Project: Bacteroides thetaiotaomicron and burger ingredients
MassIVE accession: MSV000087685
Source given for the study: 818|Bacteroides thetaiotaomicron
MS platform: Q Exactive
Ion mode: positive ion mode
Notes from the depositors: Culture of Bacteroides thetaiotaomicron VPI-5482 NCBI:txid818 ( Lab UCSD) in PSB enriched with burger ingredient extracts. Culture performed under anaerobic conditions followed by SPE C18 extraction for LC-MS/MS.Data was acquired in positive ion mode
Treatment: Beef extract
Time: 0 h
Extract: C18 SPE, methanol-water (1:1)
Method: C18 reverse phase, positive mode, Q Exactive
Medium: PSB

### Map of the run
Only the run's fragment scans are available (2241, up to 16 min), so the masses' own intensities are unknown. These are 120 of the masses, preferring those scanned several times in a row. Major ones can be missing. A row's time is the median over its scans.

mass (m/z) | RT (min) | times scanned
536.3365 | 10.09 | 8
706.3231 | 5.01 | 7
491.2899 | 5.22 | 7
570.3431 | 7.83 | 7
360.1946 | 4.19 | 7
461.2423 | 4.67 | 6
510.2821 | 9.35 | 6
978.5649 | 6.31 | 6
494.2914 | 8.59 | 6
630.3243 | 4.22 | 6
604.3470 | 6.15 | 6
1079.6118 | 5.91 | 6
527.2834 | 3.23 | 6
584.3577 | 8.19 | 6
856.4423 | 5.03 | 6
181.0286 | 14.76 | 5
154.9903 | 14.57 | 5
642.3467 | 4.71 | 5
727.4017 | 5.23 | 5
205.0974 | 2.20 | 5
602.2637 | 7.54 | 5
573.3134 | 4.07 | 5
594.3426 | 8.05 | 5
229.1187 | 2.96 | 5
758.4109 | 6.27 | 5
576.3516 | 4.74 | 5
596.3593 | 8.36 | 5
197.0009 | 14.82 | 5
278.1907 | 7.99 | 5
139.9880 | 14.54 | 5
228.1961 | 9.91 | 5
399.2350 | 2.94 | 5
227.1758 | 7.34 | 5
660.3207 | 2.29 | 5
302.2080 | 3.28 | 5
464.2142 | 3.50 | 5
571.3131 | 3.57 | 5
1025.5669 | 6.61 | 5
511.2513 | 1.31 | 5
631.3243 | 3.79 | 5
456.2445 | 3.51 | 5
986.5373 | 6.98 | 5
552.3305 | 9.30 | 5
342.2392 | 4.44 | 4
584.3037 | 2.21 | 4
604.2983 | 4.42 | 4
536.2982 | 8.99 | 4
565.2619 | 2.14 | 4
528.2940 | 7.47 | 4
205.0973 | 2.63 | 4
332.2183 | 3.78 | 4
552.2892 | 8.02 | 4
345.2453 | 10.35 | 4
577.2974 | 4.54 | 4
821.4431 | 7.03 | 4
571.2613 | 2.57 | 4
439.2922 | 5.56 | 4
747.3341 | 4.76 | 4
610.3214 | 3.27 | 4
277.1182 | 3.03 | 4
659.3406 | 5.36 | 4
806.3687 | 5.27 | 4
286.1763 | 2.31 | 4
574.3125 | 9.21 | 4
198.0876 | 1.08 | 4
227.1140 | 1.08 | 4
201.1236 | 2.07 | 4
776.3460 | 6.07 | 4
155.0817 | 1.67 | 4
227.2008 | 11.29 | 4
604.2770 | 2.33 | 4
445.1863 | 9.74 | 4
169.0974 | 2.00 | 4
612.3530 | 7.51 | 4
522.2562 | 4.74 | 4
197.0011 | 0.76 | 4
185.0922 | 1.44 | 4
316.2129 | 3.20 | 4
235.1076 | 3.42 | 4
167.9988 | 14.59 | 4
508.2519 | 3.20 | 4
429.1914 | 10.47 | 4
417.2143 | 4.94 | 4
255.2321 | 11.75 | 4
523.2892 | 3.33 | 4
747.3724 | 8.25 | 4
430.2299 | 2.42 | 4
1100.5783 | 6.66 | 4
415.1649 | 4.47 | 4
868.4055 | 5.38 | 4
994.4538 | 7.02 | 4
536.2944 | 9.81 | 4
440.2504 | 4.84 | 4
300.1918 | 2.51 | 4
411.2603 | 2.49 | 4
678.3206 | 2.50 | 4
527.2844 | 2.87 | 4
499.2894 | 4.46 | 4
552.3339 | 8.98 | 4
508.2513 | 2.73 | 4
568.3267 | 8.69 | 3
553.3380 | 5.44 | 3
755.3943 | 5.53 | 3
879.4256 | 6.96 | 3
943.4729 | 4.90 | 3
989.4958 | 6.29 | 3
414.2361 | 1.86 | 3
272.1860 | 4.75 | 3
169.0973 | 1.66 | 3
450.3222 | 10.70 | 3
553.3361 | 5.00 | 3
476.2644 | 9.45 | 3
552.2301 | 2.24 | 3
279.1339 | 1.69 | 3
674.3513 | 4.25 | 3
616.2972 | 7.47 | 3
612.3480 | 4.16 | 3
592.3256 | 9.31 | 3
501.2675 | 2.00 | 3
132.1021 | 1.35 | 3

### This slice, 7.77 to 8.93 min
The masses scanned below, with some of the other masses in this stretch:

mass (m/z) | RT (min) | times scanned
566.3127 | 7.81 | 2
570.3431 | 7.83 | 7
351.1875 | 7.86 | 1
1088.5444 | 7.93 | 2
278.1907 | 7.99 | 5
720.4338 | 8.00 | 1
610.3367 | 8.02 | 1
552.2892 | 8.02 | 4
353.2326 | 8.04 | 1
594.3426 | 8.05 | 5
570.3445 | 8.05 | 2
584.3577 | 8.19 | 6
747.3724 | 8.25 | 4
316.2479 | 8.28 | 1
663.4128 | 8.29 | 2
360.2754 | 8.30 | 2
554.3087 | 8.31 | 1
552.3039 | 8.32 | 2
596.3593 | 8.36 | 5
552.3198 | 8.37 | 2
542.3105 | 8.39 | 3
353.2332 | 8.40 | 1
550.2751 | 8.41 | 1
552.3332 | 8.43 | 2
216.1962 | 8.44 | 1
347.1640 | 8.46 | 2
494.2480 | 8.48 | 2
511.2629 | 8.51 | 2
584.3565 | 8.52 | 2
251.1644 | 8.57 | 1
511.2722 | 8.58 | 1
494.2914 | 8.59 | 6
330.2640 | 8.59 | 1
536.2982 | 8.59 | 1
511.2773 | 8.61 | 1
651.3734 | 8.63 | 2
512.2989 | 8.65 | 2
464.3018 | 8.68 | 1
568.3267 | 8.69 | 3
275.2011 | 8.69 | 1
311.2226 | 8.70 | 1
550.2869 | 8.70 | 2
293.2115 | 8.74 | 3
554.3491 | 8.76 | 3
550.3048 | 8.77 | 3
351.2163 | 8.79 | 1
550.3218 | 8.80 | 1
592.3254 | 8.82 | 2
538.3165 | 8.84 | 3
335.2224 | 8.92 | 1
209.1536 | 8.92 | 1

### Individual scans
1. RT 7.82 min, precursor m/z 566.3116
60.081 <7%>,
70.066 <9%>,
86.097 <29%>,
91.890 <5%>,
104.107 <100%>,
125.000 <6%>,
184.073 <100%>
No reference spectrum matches. No formula scored well. Low-mass fragments fit 104.107 C5H14NO+, 86.097 C5H12N+, 70.066 C4H8N+, 60.081 C3H10N+. Commonly read as 104.107 (choline), though other structures fit.

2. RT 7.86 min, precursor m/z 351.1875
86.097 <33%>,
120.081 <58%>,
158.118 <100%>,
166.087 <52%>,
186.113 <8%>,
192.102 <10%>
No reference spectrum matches. Ranked ion formulas (unconfirmed): C13H27N4O7+, score 0.30. Low-mass fragments fit 158.118 C8H16NO2+, 120.081 C8H10N+, 86.097 C5H12N+. Commonly read as 120.081 (phenylalanine immonium), 86.097 (leucine or isoleucine immonium), though other structures fit.

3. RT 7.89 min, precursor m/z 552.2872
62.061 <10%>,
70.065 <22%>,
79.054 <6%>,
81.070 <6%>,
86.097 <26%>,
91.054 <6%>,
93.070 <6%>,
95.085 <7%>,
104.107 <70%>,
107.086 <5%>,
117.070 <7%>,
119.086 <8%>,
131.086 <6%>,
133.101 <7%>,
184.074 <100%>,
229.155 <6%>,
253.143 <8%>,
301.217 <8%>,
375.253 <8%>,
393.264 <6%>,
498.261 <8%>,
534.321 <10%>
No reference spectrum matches. No formula scored well. Low-mass fragments fit 133.101 C10H13+, 131.086 C10H11+, 119.086 C9H11+, 117.070 C9H9+, 107.086 C8H11+, 104.107 C5H14NO+, 95.085 C7H11+, 93.070 C7H9+, 91.054 C7H7+, 86.097 C5H12N+, 81.070 C6H9+, 79.054 C6H7+, 70.065 C4H8N+, 62.061 C2H8NO+. Commonly read as 104.107 (choline), 70.065 (proline immonium), though other structures fit.

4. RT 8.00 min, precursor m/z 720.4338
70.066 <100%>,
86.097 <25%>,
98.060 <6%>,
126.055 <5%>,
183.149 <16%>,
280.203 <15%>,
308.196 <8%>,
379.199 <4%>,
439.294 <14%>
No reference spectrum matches. No formula scored well. Low-mass fragments fit 126.055 C6H8NO2+, 98.060 C5H8NO+, 86.097 C5H12N+, 70.066 C4H8N+. Commonly read as 86.097 (leucine or isoleucine immonium), 70.066 (proline immonium), though other structures fit.

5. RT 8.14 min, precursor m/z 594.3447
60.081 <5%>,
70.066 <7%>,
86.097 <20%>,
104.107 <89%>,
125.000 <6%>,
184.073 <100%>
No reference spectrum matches. No formula scored well. Low-mass fragments fit 104.107 C5H14NO+, 86.097 C5H12N+, 70.066 C4H8N+. Commonly read as 104.107 (choline), though other structures fit.

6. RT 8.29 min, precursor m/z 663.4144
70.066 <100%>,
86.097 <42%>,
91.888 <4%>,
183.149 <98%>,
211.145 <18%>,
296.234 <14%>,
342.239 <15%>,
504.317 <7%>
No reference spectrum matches. No formula scored well. Low-mass fragments fit 86.097 C5H12N+, 70.066 C4H8N+. Commonly read as 86.097 (leucine or isoleucine immonium), 70.066 (proline immonium), though other structures fit.

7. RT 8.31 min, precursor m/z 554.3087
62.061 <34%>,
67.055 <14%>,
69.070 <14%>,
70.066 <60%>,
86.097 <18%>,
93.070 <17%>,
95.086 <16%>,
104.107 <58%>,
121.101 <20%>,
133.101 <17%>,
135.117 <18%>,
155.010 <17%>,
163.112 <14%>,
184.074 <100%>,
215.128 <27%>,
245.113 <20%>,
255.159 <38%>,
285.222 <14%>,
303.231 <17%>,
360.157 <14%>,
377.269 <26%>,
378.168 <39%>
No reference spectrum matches. Ranked ion formulas (unconfirmed): C30H45NNaO7+, score 0.09. Low-mass fragments fit 135.117 C10H15+, 133.101 C10H13+, 121.101 C9H13+, 104.107 C5H14NO+, 95.086 C7H11+, 93.070 C7H9+, 86.097 C5H12N+, 70.066 C4H8N+, 69.070 C5H9+, 67.055 C5H7+, 62.061 C2H8NO+. Commonly read as 104.107 (choline), 70.066 (proline immonium), though other structures fit.

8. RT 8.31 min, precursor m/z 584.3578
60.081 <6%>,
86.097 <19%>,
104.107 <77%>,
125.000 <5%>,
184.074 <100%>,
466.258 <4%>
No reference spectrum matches. No formula scored well. Low-mass fragments fit 104.107 C5H14NO+, 86.097 C5H12N+, 60.081 C3H10N+. Commonly read as 104.107 (choline), though other structures fit.

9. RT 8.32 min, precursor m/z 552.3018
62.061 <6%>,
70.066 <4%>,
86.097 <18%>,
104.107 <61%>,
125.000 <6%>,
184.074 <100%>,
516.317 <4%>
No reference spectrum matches. No formula scored well. Low-mass fragments fit 104.107 C5H14NO+, 86.097 C5H12N+, 62.061 C2H8NO+. Commonly read as 104.107 (choline), though other structures fit.

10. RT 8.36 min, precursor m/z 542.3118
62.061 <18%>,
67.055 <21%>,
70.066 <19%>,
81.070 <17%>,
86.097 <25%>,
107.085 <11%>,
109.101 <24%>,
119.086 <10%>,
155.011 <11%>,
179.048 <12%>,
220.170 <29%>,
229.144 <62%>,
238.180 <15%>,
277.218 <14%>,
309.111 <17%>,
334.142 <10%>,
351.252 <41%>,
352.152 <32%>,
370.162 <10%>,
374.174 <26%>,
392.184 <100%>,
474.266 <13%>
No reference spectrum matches. No formula scored well. Low-mass fragments fit 119.086 C9H11+, 109.101 C8H13+, 107.085 C8H11+, 86.097 C5H12N+, 81.070 C6H9+, 70.066 C4H8N+, 67.055 C5H7+, 62.061 C2H8NO+. Commonly read as 86.097 (leucine or isoleucine immonium), 70.066 (proline immonium), though other structures fit.

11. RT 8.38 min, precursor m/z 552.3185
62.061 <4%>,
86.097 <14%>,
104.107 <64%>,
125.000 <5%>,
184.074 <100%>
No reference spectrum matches. No formula scored well. Low-mass fragments fit 104.107 C5H14NO+, 86.097 C5H12N+. Commonly read as 104.107 (choline), though other structures fit.

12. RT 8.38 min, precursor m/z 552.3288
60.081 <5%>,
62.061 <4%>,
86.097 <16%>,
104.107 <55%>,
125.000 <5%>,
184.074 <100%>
Tentatively the lipid LPC 18:2;O2 (C26H50NO9P, [M+H]+).
Peak assignments:
m/z 60.081 C3H10N+
m/z 62.061 C2H8NO+
m/z 86.097 C5H12N+
m/z 104.107 C5H14NO+
m/z 125.000 C2H6O4P+
m/z 184.074 C5H15NO4P+

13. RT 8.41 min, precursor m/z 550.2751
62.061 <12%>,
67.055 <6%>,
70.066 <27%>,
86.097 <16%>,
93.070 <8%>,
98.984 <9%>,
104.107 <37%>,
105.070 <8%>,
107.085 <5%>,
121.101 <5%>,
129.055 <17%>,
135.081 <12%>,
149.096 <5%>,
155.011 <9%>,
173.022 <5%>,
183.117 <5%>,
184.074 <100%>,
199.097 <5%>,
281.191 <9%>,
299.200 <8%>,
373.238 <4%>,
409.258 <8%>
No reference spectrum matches. Ranked ion formulas (unconfirmed): C23H46NNaO10P+, score 0.19. Low-mass fragments fit 135.081 C9H11O+, 129.055 C6H9O3+, 107.085 C8H11+, 105.070 C8H9+, 104.107 C5H14NO+, 93.070 C7H9+, 86.097 C5H12N+, 70.066 C4H8N+, 67.055 C5H7+, 62.061 C2H8NO+. Commonly read as 104.107 (choline), 70.066 (proline immonium), though other structures fit.

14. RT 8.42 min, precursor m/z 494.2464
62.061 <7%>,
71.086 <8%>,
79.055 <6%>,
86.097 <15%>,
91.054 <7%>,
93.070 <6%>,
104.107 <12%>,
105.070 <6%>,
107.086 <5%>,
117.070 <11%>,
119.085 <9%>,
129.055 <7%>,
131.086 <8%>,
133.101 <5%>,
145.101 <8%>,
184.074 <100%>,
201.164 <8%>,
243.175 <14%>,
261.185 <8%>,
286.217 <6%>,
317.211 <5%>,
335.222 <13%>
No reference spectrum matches. Ranked ion formulas (unconfirmed): C29H37NO4P+, score 0.13. Low-mass fragments fit 145.101 C11H13+, 133.101 C10H13+, 131.086 C10H11+, 129.055 C6H9O3+, 119.085 C9H11+, 117.070 C9H9+, 107.086 C8H11+, 105.070 C8H9+, 104.107 C5H14NO+, 93.070 C7H9+, 91.054 C7H7+, 86.097 C5H12N+, 79.055 C6H7+, 71.086 C5H11+, 62.061 C2H8NO+.

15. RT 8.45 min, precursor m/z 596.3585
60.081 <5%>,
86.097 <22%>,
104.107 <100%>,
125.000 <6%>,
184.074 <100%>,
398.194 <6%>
Likely the lipid PC 20:1;O2 (C28H54NO10P, [M+H]+).
Peak assignments:
m/z 60.081 C3H10N+
m/z 86.097 C5H12N+
m/z 104.107 C5H14NO+
m/z 125.000 C2H6O4P+
m/z 184.074 C5H15NO4P+
m/z 398.194 C16H33NO8P+

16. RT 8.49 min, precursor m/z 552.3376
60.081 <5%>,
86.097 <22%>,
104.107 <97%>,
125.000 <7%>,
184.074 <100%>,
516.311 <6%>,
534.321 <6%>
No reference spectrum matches. No formula scored well. Low-mass fragments fit 104.107 C5H14NO+, 86.097 C5H12N+. Commonly read as 104.107 (choline), though other structures fit.

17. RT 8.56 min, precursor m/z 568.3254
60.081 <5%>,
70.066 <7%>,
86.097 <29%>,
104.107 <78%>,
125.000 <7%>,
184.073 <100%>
Tentatively the lipid PC 18:1;O2 (C26H50NO10P, [M+H]+).
Peak assignments:
m/z 60.081 C3H10N+
m/z 70.066 C4H8N+
m/z 86.097 C5H12N+
m/z 104.107 C5H14NO+
m/z 125.000 C2H6O4P+
m/z 184.073 C5H15NO4P+

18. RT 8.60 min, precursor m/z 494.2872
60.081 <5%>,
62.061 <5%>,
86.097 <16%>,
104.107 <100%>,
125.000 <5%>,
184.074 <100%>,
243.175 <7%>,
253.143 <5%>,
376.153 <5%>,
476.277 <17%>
Tentatively the lipid LPC 15:2;O (C23H44NO8P, [M+H]+).
Peak assignments:
m/z 60.081 C3H10N+
m/z 62.061 C2H8NO+
m/z 86.097 C5H12N+
m/z 104.107 C5H14NO+
m/z 125.000 C2H6O4P+
m/z 184.074 C5H15NO4P+
m/z 243.175 C17H23O+
m/z 253.143 C14H21O4+
m/z 476.277 C23H43NO7P+ loss of H2O

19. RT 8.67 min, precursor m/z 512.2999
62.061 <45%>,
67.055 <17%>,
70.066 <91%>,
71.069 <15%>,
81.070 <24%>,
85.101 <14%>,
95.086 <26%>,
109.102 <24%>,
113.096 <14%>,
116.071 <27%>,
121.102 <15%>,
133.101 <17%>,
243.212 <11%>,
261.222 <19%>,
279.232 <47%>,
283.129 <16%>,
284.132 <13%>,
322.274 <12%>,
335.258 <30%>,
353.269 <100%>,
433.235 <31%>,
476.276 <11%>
Ion formula probably C23H47NO9P+.
Peak assignments:
m/z 62.061 C2H8NO+
m/z 67.055 C5H7+
m/z 70.066 C4H8N+
m/z 81.070 C6H9+
m/z 85.101 C6H13+
m/z 95.086 C7H11+
m/z 109.102 C8H13+
m/z 113.096 C7H13O+
m/z 116.071 C5H10NO2+
m/z 121.102 C9H13+
m/z 133.101 C10H13+
m/z 243.212 C18H27+
m/z 261.222 C18H29O+
m/z 279.232 C18H31O2+
m/z 322.274 C20H36NO2+
m/z 335.258 C21H35O3+
m/z 353.269 C21H37O4+
m/z 433.235 C21H38O7P+
m/z 476.276 C23H43NO7P+ loss of 2 H2O

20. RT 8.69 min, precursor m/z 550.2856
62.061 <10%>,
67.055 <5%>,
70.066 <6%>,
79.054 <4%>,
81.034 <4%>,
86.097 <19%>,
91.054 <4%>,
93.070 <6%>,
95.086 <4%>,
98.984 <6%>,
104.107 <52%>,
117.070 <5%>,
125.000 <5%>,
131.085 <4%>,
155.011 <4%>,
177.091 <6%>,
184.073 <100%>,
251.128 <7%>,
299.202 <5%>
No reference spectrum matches. Ranked ion formulas (unconfirmed): C29H46NO5P2+, score 0.10. Low-mass fragments fit 117.070 C9H9+, 104.107 C5H14NO+, 93.070 C7H9+, 86.097 C5H12N+, 70.066 C4H8N+, 62.061 C2H8NO+. Commonly read as 104.107 (choline), though other structures fit.

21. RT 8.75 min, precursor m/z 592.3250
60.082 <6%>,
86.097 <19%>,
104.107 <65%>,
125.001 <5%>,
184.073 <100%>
[M+H]+ of C28H50NO10P; a weak lead is 2-(prostaglandin H2)-glycero-3-phosphocholine, CCCCCC(O)C=CC1C2CC(OO2)C1CC=CCCCC(=O)OC(CO)COP(=O)([O-])OCC[N+](C)(C)C or something close to it. Likely class: Fatty Acyls.
Chance of each structure for C28H50NO10P [M+H]+:
2-(prostaglandin H2)-glycero-3-phosphocholine, CCCCCC(O)C=CC1C2CC(OO2)C1CC=CCCCC(=O)OC(CO)COP(=O)([O-])OCC[N+](C)(C)C (16%)
2-(prostaglandin E2)-glycero-3-phosphocholine, CCCCCC(O)C=CC1C(O)CC(=O)C1CC=CCCCC(=O)OC(CO)COP(=O)([O-])OCC[N+](C)(C)C (12%)
not listed (72%)
Peak assignments:
m/z 60.082 C3H10N+
m/z 86.097 C5H12N+
m/z 104.107 C5H14NO+
m/z 125.001 C2H6O4P+
m/z 184.073 C5H15NO4P+

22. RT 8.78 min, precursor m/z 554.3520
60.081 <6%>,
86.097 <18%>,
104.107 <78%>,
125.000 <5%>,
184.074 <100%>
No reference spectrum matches. No formula scored well. Low-mass fragments fit 104.107 C5H14NO+, 86.097 C5H12N+, 60.081 C3H10N+. Commonly read as 104.107 (choline), though other structures fit.

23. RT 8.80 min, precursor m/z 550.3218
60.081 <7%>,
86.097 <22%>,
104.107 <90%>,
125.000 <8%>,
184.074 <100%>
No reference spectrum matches. No formula scored well. Low-mass fragments fit 104.107 C5H14NO+, 86.097 C5H12N+, 60.081 C3H10N+. Commonly read as 104.107 (choline), though other structures fit.

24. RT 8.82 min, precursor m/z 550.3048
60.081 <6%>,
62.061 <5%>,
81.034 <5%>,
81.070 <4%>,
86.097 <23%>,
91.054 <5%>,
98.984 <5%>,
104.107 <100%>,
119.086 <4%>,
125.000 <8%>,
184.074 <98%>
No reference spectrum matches. No formula scored well. Low-mass fragments fit 104.107 C5H14NO+, 86.097 C5H12N+, 81.034 C5H5O+, 62.061 C2H8NO+, 60.081 C3H10N+. Commonly read as 104.107 (choline), though other structures fit.

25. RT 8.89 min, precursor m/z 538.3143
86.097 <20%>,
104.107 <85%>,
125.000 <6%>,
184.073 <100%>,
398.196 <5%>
Tentatively the lipid PC 17:1;O (C25H48NO9P, [M+H]+).
Peak assignments:
m/z 86.097 C5H12N+
m/z 104.107 C5H14NO+
m/z 125.000 C2H6O4P+
m/z 184.073 C5H15NO4P+
m/z 398.196 C16H33NO8P+

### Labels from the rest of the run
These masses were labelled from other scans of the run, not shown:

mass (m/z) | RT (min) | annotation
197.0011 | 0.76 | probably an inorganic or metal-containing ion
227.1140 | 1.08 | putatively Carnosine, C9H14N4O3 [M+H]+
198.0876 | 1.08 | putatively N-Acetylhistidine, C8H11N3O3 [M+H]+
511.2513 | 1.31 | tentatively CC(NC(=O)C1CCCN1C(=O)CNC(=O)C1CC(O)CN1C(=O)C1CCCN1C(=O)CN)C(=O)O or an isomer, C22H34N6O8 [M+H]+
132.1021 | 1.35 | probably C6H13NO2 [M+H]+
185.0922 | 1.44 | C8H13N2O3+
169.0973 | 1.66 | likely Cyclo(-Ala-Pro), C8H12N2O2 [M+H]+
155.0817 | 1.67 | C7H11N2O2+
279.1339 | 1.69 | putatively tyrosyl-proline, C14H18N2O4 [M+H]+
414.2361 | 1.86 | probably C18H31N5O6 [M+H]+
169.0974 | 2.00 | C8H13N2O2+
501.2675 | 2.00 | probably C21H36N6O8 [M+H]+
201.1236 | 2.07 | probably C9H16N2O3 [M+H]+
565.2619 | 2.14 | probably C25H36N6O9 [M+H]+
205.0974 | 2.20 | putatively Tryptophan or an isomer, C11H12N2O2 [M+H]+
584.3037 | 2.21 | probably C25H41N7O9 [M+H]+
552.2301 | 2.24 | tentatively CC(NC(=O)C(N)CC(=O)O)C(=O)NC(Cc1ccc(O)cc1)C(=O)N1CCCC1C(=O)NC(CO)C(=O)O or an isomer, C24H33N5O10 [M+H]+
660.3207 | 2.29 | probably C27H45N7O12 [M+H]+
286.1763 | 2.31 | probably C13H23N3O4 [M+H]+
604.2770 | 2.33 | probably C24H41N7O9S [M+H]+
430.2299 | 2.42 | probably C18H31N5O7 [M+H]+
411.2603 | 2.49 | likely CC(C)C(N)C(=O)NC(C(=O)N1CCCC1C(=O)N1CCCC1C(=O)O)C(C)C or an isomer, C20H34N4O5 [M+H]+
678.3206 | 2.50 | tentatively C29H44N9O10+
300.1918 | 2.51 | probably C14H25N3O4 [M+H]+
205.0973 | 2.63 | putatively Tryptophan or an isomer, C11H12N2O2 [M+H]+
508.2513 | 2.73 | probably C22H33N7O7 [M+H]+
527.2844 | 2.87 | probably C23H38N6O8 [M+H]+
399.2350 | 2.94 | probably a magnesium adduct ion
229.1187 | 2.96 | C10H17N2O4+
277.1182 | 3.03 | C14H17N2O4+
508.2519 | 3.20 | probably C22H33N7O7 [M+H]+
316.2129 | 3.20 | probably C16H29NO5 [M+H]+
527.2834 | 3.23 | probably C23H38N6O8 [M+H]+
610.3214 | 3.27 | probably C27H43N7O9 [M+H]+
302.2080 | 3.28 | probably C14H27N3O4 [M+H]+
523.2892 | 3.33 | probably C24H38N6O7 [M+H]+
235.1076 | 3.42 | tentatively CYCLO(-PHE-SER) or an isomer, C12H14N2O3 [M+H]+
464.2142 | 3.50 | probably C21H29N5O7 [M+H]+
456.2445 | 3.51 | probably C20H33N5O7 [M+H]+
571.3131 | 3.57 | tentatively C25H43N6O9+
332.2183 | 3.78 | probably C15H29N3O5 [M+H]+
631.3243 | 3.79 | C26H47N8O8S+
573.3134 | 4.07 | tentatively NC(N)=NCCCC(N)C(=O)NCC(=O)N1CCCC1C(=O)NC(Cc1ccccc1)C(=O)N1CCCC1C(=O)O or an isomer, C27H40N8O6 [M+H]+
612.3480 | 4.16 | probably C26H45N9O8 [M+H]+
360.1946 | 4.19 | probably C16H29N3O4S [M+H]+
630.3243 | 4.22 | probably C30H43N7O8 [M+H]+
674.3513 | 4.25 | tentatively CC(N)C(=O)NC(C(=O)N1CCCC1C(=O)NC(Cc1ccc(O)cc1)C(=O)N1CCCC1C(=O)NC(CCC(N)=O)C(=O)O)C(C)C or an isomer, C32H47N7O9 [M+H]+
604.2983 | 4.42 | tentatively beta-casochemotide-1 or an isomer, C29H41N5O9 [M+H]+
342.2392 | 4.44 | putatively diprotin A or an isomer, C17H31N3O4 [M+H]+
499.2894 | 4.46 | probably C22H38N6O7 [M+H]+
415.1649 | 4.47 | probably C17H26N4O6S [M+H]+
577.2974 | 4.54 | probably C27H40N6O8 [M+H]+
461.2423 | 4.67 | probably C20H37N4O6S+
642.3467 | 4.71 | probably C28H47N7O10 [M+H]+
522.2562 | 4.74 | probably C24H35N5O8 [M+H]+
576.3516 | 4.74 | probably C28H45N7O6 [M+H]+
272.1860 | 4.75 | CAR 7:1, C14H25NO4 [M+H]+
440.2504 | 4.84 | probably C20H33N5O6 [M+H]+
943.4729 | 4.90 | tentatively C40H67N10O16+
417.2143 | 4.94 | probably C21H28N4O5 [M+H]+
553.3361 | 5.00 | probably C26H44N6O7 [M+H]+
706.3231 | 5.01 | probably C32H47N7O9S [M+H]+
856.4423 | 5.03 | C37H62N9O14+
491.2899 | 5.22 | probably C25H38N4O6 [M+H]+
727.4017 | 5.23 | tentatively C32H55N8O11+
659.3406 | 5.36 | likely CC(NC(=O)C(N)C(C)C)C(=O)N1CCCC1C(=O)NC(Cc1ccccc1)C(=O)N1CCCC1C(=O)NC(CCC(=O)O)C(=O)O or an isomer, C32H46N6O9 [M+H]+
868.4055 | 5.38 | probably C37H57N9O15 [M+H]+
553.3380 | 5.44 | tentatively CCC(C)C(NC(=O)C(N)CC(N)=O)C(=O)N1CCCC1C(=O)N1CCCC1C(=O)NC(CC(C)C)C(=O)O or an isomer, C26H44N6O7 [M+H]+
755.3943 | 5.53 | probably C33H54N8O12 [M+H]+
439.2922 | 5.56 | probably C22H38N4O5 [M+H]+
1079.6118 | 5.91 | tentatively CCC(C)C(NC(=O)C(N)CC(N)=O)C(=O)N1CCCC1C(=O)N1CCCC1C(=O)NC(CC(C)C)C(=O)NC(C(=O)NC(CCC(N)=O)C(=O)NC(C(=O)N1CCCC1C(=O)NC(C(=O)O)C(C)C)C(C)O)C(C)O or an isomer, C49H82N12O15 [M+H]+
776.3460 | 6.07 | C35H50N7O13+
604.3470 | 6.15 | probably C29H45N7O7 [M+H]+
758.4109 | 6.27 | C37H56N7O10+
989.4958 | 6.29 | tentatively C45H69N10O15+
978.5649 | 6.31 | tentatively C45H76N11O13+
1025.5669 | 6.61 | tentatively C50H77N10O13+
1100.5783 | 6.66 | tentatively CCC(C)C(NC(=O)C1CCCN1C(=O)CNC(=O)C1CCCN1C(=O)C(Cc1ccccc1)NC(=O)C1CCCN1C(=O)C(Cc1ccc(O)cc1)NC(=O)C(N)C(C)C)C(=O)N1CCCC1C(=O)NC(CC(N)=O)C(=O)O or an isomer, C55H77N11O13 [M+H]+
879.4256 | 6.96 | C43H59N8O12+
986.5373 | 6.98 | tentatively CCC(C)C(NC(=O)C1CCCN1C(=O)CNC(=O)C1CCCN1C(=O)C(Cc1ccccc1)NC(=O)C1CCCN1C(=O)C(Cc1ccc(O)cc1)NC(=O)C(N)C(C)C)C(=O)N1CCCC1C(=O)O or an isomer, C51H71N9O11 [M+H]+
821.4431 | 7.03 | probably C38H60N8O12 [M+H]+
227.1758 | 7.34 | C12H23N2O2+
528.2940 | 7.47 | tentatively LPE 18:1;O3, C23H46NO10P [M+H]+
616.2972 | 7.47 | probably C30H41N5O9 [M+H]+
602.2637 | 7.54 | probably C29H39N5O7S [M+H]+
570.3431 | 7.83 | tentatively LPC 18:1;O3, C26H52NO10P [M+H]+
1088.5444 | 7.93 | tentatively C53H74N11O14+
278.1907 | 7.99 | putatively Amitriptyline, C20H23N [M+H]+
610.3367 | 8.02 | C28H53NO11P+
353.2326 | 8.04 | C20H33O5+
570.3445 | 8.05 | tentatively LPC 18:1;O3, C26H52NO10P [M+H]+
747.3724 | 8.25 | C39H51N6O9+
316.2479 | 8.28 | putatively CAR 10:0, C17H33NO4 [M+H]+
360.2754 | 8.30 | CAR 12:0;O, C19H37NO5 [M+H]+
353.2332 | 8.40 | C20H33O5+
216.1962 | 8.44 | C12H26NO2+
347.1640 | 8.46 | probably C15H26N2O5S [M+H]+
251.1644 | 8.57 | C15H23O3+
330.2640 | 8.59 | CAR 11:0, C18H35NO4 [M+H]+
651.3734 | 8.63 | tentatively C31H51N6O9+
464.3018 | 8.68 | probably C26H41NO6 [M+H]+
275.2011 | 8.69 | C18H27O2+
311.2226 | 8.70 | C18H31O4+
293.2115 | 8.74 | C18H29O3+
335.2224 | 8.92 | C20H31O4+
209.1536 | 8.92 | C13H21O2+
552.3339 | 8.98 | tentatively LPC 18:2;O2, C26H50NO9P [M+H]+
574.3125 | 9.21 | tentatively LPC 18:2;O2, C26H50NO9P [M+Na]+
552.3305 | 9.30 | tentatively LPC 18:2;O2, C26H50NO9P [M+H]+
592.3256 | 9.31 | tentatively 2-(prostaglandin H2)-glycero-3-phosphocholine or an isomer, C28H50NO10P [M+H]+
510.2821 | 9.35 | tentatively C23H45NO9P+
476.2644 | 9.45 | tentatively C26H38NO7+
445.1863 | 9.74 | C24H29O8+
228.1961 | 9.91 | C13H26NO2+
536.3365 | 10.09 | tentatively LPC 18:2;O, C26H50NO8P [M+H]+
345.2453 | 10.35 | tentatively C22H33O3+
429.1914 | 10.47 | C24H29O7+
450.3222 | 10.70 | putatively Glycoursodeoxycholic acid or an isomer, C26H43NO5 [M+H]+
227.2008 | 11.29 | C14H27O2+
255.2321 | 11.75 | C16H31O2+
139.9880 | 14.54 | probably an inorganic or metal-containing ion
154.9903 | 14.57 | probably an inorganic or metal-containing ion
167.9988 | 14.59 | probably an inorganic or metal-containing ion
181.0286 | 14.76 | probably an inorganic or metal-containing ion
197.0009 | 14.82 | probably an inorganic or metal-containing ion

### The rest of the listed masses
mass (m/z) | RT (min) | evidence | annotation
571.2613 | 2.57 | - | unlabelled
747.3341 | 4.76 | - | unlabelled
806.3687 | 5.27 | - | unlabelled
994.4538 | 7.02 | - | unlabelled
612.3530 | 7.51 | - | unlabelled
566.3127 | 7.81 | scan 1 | unlabelled
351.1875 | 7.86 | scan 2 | unlabelled
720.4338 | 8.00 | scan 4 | unlabelled
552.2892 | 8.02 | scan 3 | unlabelled
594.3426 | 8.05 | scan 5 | unlabelled
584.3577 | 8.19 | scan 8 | unlabelled
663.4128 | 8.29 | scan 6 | unlabelled
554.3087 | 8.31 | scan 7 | unlabelled
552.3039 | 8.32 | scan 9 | unlabelled
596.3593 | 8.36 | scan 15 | likely PC 20:1;O2, C28H54NO10P [M+H]+
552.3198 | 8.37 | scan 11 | unlabelled
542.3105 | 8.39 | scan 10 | unlabelled
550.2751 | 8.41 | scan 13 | unlabelled
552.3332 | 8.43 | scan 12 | tentatively LPC 18:2;O2, C26H50NO9P [M+H]+
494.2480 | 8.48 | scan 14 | unlabelled
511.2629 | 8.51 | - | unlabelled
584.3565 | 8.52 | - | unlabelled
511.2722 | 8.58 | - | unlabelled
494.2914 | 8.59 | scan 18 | tentatively LPC 15:2;O, C23H44NO8P [M+H]+
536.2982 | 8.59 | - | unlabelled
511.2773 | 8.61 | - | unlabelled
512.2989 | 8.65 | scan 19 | tentatively C23H47NO9P+
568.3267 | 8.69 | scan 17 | tentatively PC 18:1;O2, C26H50NO10P [M+H]+
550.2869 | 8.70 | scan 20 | unlabelled
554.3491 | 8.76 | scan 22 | unlabelled
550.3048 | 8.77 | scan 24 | unlabelled
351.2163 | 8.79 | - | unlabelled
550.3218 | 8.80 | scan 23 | unlabelled
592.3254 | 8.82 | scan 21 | tentatively 2-(prostaglandin H2)-glycero-3-phosphocholine or an isomer, C28H50NO10P [M+H]+
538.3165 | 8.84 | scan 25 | tentatively PC 17:1;O, C25H48NO9P [M+H]+
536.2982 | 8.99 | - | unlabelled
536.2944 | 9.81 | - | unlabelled